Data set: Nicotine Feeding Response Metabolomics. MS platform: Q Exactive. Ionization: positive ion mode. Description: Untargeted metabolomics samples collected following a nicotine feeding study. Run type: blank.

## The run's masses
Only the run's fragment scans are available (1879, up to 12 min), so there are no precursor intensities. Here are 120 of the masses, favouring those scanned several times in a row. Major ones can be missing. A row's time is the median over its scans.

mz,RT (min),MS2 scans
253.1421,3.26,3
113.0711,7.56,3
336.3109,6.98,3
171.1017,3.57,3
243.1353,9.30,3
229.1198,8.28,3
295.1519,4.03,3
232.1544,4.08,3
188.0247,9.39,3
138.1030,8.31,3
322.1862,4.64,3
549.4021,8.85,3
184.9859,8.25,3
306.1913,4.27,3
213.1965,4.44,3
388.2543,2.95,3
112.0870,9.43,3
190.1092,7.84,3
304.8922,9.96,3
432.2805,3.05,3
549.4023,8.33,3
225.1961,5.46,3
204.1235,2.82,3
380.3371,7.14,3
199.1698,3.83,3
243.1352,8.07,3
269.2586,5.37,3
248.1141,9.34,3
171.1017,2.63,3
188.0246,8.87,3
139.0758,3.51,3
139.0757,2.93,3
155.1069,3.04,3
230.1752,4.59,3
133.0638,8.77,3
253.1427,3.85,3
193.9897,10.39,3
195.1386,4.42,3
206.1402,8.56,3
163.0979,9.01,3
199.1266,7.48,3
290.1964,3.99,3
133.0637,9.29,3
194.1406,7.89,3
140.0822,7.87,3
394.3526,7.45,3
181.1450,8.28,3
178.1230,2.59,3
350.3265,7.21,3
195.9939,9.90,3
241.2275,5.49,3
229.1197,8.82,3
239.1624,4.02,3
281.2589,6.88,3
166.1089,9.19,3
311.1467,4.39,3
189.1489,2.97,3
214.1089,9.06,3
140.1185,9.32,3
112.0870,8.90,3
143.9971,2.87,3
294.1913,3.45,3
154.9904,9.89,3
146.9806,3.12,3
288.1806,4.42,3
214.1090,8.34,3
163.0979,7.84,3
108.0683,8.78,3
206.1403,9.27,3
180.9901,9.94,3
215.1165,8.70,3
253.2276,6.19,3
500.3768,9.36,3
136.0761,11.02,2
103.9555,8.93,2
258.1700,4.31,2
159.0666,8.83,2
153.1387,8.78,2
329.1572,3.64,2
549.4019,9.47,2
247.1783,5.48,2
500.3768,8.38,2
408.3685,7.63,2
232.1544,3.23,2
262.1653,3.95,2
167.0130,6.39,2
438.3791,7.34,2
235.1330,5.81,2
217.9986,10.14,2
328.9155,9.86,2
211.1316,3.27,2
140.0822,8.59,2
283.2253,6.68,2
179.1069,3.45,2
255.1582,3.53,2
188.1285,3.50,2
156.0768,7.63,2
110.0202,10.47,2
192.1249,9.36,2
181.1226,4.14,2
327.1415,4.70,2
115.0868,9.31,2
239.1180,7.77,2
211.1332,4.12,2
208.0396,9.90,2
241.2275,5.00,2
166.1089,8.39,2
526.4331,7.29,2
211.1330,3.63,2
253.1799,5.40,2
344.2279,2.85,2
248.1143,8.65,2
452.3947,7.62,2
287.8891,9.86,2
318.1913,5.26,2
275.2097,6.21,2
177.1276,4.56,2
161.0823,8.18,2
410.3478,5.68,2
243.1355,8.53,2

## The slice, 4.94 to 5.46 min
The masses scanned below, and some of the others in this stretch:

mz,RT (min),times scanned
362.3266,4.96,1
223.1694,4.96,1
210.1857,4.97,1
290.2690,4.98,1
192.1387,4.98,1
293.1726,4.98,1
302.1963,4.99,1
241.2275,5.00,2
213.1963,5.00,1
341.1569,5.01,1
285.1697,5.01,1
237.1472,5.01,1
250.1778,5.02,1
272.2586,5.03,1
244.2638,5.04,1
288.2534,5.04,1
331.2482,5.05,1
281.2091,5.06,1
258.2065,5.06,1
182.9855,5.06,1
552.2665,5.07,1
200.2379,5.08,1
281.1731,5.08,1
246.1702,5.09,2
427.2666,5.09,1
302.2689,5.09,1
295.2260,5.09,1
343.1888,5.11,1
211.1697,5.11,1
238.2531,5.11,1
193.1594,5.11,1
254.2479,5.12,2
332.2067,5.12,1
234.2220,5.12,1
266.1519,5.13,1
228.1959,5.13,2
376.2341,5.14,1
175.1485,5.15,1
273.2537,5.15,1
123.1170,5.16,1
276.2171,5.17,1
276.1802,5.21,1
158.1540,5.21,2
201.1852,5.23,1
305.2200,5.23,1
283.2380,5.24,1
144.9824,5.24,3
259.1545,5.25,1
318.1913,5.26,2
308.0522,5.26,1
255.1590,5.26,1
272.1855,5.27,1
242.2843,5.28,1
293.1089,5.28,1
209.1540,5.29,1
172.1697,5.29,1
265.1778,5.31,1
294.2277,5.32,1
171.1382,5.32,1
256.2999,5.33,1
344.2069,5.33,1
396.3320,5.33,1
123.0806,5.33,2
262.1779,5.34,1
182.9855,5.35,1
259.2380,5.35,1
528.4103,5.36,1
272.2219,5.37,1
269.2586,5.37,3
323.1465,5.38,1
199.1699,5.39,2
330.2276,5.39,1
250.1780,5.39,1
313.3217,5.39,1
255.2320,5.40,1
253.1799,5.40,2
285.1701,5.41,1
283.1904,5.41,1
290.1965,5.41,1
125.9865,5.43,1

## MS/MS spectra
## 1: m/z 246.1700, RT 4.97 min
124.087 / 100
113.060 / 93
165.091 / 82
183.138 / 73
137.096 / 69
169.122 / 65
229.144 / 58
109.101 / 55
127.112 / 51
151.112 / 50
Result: Likely formula C12H20O4 ([M+NH4]+, ion C12H24NO4+).
Peak assignments:
  109.101 = C8H13+
  113.060 = C6H9O2+
  127.112 = C8H15O+
  137.096 = C9H13O+
  151.112 = C10H15O+
  165.091 = C10H13O2+
  169.122 = C10H17O2+
  183.138 = C11H19O2+
  229.144 = C12H21O4+

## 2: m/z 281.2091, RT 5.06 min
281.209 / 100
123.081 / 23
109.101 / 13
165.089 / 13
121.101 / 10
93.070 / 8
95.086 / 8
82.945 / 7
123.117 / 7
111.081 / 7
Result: Unknown.

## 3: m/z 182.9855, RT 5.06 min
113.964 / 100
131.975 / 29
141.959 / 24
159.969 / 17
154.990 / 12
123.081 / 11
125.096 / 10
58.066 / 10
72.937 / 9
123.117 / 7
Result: Reads as inorganic or metal-containing ion.

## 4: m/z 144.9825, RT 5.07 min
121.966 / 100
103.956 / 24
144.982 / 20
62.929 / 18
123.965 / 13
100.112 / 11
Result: Reads as inorganic or metal-containing ion.

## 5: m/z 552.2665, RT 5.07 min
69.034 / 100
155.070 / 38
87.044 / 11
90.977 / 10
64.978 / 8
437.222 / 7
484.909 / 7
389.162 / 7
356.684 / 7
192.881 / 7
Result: Fragments with one fitting formula: 155.070 C8H11O3+, 87.044 C4H7O2+, 69.034 C4H5O+.

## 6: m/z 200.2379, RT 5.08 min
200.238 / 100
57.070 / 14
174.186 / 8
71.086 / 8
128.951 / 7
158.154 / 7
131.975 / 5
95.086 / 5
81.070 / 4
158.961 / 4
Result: Fragments with one fitting formula: 71.086 C5H11+, 57.070 C4H9+.

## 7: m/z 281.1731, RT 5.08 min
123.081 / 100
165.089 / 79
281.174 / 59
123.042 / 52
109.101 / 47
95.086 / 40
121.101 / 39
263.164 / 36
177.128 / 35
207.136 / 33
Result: Neutral losses: H2O to 263.164. Fragments with one fitting formula: 121.101 C9H13+, 109.101 C8H13+, 95.086 C7H11+.

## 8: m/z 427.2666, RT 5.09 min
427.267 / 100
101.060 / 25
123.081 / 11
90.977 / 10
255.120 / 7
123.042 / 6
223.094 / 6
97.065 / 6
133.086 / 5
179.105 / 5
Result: Fragments with one fitting formula: 133.086 C6H13O3+, 101.060 C5H9O2+, 97.065 C6H9O+. Often a marker: 133.086 (polyethylene glycol unit); isomers are possible.

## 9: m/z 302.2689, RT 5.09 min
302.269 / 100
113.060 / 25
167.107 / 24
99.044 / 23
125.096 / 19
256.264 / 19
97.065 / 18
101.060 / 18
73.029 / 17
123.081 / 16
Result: Likely formula C17H35NO3 ([M+H]+, ion C17H36NO3+). This scan alone may not settle the call.
Peak assignments:
  73.029 = C3H5O2+
  97.065 = C6H9O+
  99.044 = C5H7O2+
  101.060 = C5H9O2+
  113.060 = C6H9O2+
  125.096 = C8H13O+
  256.264 = C16H34NO+
  302.269 = C17H36NO3+ precursor

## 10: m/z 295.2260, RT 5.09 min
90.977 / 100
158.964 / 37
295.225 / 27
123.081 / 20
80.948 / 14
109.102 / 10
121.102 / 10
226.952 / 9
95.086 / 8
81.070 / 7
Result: Best ion formula, uncertain: C18H31O3+. This scan alone may not settle the call. Some main peaks are unassigned, so the spectrum may be mixed.

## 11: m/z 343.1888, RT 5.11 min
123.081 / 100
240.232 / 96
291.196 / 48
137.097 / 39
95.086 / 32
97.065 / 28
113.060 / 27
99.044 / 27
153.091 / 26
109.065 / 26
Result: Fragments with one fitting formula: 153.091 C9H13O2+, 137.097 C9H13O+, 113.060 C6H9O2+, 109.065 C7H9O+, 99.044 C5H7O2+, 97.065 C6H9O+, 95.086 C7H11+.

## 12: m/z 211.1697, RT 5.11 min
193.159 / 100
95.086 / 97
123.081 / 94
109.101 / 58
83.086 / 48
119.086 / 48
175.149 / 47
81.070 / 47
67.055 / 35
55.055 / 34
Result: Likely formula C13H22O2 ([M+H]+, ion C13H23O2+).
Peak assignments:
  55.055 = C4H7+
  67.055 = C5H7+
  81.070 = C6H9+
  83.086 = C6H11+
  95.086 = C7H11+
  109.101 = C8H13+
  175.149 = C13H19+
  193.159 = C13H21O+

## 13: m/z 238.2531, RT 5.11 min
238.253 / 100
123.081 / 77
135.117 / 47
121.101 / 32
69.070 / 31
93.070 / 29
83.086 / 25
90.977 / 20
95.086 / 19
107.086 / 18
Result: Best ion formula, uncertain: C16H32N+. This spectrum alone may not be enough to confirm it.

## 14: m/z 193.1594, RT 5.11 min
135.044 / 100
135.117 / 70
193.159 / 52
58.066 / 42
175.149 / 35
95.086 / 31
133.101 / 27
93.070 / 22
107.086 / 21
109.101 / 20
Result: Comes out with scan 12, and the two masses fit one molecule, C13H22O2, as [M+H]+ there and [M+H-H2O]+ here. So this ion is probably C13H21O+.
Peak assignments:
  93.070 = C7H9+
  95.086 = C7H11+
  107.086 = C8H11+
  109.101 = C8H13+
  133.101 = C10H13+
  135.117 = C10H15+
  175.149 = C13H19+
  193.159 = C13H21O+ precursor

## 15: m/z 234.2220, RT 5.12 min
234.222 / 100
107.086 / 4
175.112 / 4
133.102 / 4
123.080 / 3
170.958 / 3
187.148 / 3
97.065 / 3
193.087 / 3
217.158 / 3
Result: Best ion formula, uncertain: C16H28N+.

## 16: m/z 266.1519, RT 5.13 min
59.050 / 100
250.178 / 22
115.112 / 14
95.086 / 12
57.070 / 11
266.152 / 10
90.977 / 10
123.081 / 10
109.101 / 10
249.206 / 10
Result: Fragments with one fitting formula: 115.112 C7H15O+, 109.101 C8H13+, 95.086 C7H11+, 59.050 C3H7O+, 57.070 C4H9+.

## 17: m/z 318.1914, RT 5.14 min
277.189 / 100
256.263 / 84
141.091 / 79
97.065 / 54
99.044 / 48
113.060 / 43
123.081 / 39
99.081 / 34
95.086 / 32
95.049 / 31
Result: Best ion formula, uncertain: C15H28NO6+.
Peak assignments:
  95.049 = C6H7O+
  95.086 = C7H11+
  97.065 = C6H9O+
  99.044 = C5H7O2+
  99.081 = C6H11O+
  113.060 = C6H9O2+
  141.091 = C8H13O2+

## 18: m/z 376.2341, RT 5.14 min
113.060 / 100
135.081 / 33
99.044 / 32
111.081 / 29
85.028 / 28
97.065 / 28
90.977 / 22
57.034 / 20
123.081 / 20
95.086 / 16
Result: Likely formula C18H30O7 ([M+NH4]+, ion C18H34NO7+).
Peak assignments:
  57.034 = C3H5O+
  85.028 = C4H5O2+
  95.086 = C7H11+
  97.065 = C6H9O+
  99.044 = C5H7O2+
  111.081 = C7H11O+
  113.060 = C6H9O2+
  135.081 = C9H11O+

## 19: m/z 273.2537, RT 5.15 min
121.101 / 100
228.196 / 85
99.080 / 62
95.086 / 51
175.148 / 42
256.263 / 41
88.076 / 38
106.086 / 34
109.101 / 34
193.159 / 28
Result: Neutral losses: C2H7N to 228.196. Fragments with one fitting formula: 109.101 C8H13+, 106.086 C4H12NO2+, 99.080 C6H11O+, 95.086 C7H11+, 88.076 C4H10NO+. Formula candidates: C15H33N2O2+ 0.29.

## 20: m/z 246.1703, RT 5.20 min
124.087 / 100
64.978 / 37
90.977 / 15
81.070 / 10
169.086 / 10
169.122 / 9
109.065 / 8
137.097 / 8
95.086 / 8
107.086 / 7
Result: Best ion formula, uncertain: C12H24NO4+.

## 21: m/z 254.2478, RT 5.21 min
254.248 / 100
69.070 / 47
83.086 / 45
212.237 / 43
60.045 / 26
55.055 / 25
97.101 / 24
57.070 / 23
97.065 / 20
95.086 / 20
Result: Likely formula C16H31NO ([M+H]+, ion C16H32NO+).
Peak assignments:
  55.055 = C4H7+
  57.070 = C4H9+
  60.045 = C2H6NO+
  69.070 = C5H9+
  83.086 = C6H11+
  95.086 = C7H11+
  97.065 = C6H9O+
  97.101 = C7H13+
  212.237 = C14H30N+
  254.248 = C16H32NO+ precursor

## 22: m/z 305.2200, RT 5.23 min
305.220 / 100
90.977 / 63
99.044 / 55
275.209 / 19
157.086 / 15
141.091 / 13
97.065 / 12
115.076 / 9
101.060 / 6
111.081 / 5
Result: Likely formula C16H30N2O2 ([M+Na]+, ion C16H30N2NaO2+). This ion alone may not settle the call.
Peak assignments:
  97.065 = C6H9O+
  99.044 = C5H7O2+
  101.060 = C5H9O2+
  111.081 = C7H11O+
  115.076 = C6H11O2+
  141.091 = C8H13O2+
  275.209 = C15H28N2NaO+
  305.220 = C16H30N2NaO2+ precursor

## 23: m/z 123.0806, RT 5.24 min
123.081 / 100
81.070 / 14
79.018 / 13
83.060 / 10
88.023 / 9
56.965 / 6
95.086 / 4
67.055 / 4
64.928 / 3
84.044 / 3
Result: Likely formula C8H10O ([M+H]+, ion C8H11O+).

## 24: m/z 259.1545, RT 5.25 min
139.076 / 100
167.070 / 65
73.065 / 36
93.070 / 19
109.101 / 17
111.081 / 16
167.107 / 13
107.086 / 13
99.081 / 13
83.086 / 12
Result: Best ion formula, uncertain: C13H23O5+.
Peak assignments:
  73.065 = C4H9O+
  83.086 = C6H11+
  93.070 = C7H9+
  99.081 = C6H11O+
  107.086 = C8H11+
  109.101 = C8H13+
  111.081 = C7H11O+
  139.076 = C8H11O2+
  167.107 = C10H15O2+

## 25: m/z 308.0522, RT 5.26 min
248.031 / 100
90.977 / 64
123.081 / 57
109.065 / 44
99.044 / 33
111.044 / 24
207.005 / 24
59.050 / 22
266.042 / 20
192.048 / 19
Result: Neutral losses: C2H2O to 266.042, C2H4O2 to 248.031. Fragments with one fitting formula: 111.044 C6H7O2+, 109.065 C7H9O+, 99.044 C5H7O2+, 59.050 C3H7O+.

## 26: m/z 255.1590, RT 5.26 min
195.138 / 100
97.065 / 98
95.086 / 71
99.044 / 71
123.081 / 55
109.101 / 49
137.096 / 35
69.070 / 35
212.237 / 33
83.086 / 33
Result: Likely formula C14H22O4 ([M+H]+, ion C14H23O4+).
Peak assignments:
  69.070 = C5H9+
  83.086 = C6H11+
  95.086 = C7H11+
  97.065 = C6H9O+
  99.044 = C5H7O2+
  109.101 = C8H13+
  137.096 = C9H13O+
  195.138 = C12H19O2+

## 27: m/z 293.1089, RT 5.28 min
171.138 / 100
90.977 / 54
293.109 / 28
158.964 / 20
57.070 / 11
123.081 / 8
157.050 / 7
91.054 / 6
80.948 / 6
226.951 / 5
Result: Fragments with one fitting formula: 91.054 C7H7+, 57.070 C4H9+.

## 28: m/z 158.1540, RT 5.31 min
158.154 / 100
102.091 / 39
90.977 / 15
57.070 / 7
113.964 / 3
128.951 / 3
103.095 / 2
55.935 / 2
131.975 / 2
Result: Ion formula C9H20NO+; adduct and structure open. This scan alone may not settle the call.
Peak assignments:
  57.070 = C4H9+
  102.091 = C5H12NO+
  158.154 = C9H20NO+ precursor

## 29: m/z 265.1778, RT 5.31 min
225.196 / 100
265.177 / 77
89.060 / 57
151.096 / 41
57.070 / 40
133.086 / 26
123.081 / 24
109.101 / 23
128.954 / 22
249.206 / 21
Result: Fragments with one fitting formula: 133.086 C6H13O3+, 109.101 C8H13+, 89.060 C4H9O2+, 57.070 C4H9+. Often a marker: 133.086 (polyethylene glycol unit), 89.060 (polyethylene glycol unit); isomers are possible.

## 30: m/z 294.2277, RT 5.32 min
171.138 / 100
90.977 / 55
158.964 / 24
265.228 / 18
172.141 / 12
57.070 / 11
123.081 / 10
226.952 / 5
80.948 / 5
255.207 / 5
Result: Likely formula C14H28O5 ([M+NH4]+, ion C14H32NO5+). Some main peaks are unassigned, so the spectrum may be mixed.

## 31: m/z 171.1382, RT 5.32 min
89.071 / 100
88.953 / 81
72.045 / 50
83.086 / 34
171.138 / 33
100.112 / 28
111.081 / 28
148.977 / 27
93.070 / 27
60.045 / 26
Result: Best ion formula, uncertain: C10H19O2+. Some main peaks are unassigned, so the spectrum may be mixed.

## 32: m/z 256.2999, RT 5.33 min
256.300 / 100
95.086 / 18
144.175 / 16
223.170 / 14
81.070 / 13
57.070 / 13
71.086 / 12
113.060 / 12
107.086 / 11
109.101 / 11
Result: Best ion formula, uncertain: C17H38N+.

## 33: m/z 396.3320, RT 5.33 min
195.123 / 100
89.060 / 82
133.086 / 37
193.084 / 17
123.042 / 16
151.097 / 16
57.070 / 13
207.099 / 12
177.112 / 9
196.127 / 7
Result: Likely formula C20H42O6 ([M+NH4]+, ion C20H46NO6+).
Structure candidates for C20H42O6 [M+NH4]+, most likely first:
  OCCCCCCCCCCCCOCCOCCOCCOCCO: 0.11
  CCCCCCCCCCCC(O)OCCOCCOCCOCCO (in silico): 0.03
  none of these: 0.86
Peak assignments:
  57.070 = C4H9+
  89.060 = C4H9O2+
  133.086 = C6H13O3+
  151.097 = C6H15O4+
  177.112 = C8H17O4+
  195.123 = C8H19O5+

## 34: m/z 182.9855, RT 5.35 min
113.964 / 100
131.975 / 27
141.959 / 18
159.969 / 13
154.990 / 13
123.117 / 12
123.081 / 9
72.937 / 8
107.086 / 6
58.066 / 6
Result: Reads as inorganic or metal-containing ion.

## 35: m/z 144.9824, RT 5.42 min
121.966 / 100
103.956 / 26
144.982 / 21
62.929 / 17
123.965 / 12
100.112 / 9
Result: Reads as inorganic or metal-containing ion.

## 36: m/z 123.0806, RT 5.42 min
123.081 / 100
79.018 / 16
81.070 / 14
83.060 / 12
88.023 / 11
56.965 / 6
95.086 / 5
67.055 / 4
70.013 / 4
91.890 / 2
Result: Likely formula C8H10O ([M+H]+, ion C8H11O+).

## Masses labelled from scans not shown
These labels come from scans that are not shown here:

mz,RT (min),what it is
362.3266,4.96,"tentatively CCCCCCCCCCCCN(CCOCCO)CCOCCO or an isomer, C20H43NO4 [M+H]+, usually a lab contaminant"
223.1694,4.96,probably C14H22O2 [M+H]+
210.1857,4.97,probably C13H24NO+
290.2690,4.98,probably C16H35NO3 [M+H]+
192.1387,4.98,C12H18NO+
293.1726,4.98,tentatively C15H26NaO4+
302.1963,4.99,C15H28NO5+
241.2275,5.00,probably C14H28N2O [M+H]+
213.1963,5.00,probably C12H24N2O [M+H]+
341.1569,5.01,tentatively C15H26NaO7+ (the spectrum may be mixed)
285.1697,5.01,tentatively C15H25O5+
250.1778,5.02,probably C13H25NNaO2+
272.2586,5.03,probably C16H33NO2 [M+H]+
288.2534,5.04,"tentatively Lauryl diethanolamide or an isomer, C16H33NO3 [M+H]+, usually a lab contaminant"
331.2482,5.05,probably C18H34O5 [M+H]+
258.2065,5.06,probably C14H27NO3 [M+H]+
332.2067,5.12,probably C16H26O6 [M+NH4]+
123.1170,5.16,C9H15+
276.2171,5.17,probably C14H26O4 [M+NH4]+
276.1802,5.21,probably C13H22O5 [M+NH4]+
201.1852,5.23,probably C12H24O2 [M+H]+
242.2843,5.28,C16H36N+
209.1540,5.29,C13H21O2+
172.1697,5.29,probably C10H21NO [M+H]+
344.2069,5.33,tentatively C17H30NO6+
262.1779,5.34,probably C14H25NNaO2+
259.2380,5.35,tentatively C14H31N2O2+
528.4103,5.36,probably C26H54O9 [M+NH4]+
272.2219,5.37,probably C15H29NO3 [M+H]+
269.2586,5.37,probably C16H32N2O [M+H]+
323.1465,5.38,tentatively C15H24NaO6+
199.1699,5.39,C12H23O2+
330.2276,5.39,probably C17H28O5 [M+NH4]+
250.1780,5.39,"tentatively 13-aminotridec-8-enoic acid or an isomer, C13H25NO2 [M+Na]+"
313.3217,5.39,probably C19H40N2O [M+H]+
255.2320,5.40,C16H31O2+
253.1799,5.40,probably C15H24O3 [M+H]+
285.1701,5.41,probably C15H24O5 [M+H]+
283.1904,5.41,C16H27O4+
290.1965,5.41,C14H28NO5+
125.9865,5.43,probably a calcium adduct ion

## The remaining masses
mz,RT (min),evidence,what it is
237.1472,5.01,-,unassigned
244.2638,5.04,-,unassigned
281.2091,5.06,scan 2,unassigned
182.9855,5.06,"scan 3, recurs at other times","probably an inorganic or metal-containing ion (perhaps background, or a peak's tail)"
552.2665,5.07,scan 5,unassigned
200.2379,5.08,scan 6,unassigned
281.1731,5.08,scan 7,unassigned
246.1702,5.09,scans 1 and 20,probably C12H20O4 [M+NH4]+
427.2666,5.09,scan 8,unassigned
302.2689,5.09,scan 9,probably C17H35NO3 [M+H]+
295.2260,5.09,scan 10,tentatively C18H31O3+ (the spectrum may be mixed)
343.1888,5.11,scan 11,unassigned
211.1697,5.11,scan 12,probably C13H22O2 [M+H]+
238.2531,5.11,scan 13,tentatively C16H32N+
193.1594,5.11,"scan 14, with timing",probably [M+H-H2O]+ of the molecule that gives 211.1697 (C13H22O2)
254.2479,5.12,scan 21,probably C16H31NO [M+H]+
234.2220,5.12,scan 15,tentatively C16H28N+
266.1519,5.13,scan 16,unassigned
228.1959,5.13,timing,probably [M+NH4]+ of the molecule that gives 211.1697 (C13H22O2)
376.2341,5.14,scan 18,probably C18H30O7 [M+NH4]+
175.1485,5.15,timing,probably [M+H-2H2O]+ of the molecule that gives 211.1697 (C13H22O2)
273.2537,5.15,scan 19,unassigned
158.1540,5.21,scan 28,probably C9H20NO+
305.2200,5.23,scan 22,probably C16H30N2O2 [M+Na]+
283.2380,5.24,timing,probably [M+H]+ of the molecule that gives 305.2200 (C16H30N2O2)
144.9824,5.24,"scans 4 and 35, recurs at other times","probably an inorganic or metal-containing ion (perhaps background, or a peak's tail)"
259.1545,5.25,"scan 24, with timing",probably [M+H]+ of the molecule that gives 276.1802 (C13H22O5)
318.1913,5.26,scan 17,tentatively C15H28NO6+
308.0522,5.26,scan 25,unassigned
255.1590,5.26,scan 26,probably C14H22O4 [M+H]+
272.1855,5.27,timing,probably [M+NH4]+ of the molecule that gives 255.1590 (C14H22O4)
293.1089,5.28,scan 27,unassigned
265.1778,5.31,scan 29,unassigned
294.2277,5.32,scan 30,probably C14H28O5 [M+NH4]+ (the spectrum may be mixed)
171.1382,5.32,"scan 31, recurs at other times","tentatively C10H19O2+ (the spectrum may be mixed) (perhaps background, or a peak's tail)"
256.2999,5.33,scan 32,tentatively C17H38N+
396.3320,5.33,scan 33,probably C20H42O6 [M+NH4]+
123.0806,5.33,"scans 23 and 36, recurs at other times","probably C8H10O [M+H]+ (perhaps background, or a peak's tail)"
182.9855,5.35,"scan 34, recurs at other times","probably an inorganic or metal-containing ion (perhaps background, or a peak's tail)"

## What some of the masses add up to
- At 5.11 min, 4 masses probably come from one molecule, C13H22O2: 211.1697 [M+H]+, 228.1959 [M+NH4]+, 193.1594 [M+H-H2O]+ and 175.1485 [M+H-2H2O]+.
- At 5.21 min, 2 masses probably come from one molecule, C13H22O5: 276.1802 [M+NH4]+ and 259.1545 [M+H]+.
- At 5.23 min, 2 masses probably come from one molecule, C16H30N2O2: 305.2200 [M+Na]+ and 283.2380 [M+H]+.
- At 5.26 min, 2 masses probably come from one molecule, C14H22O4: 255.1590 [M+H]+ and 272.1855 [M+NH4]+.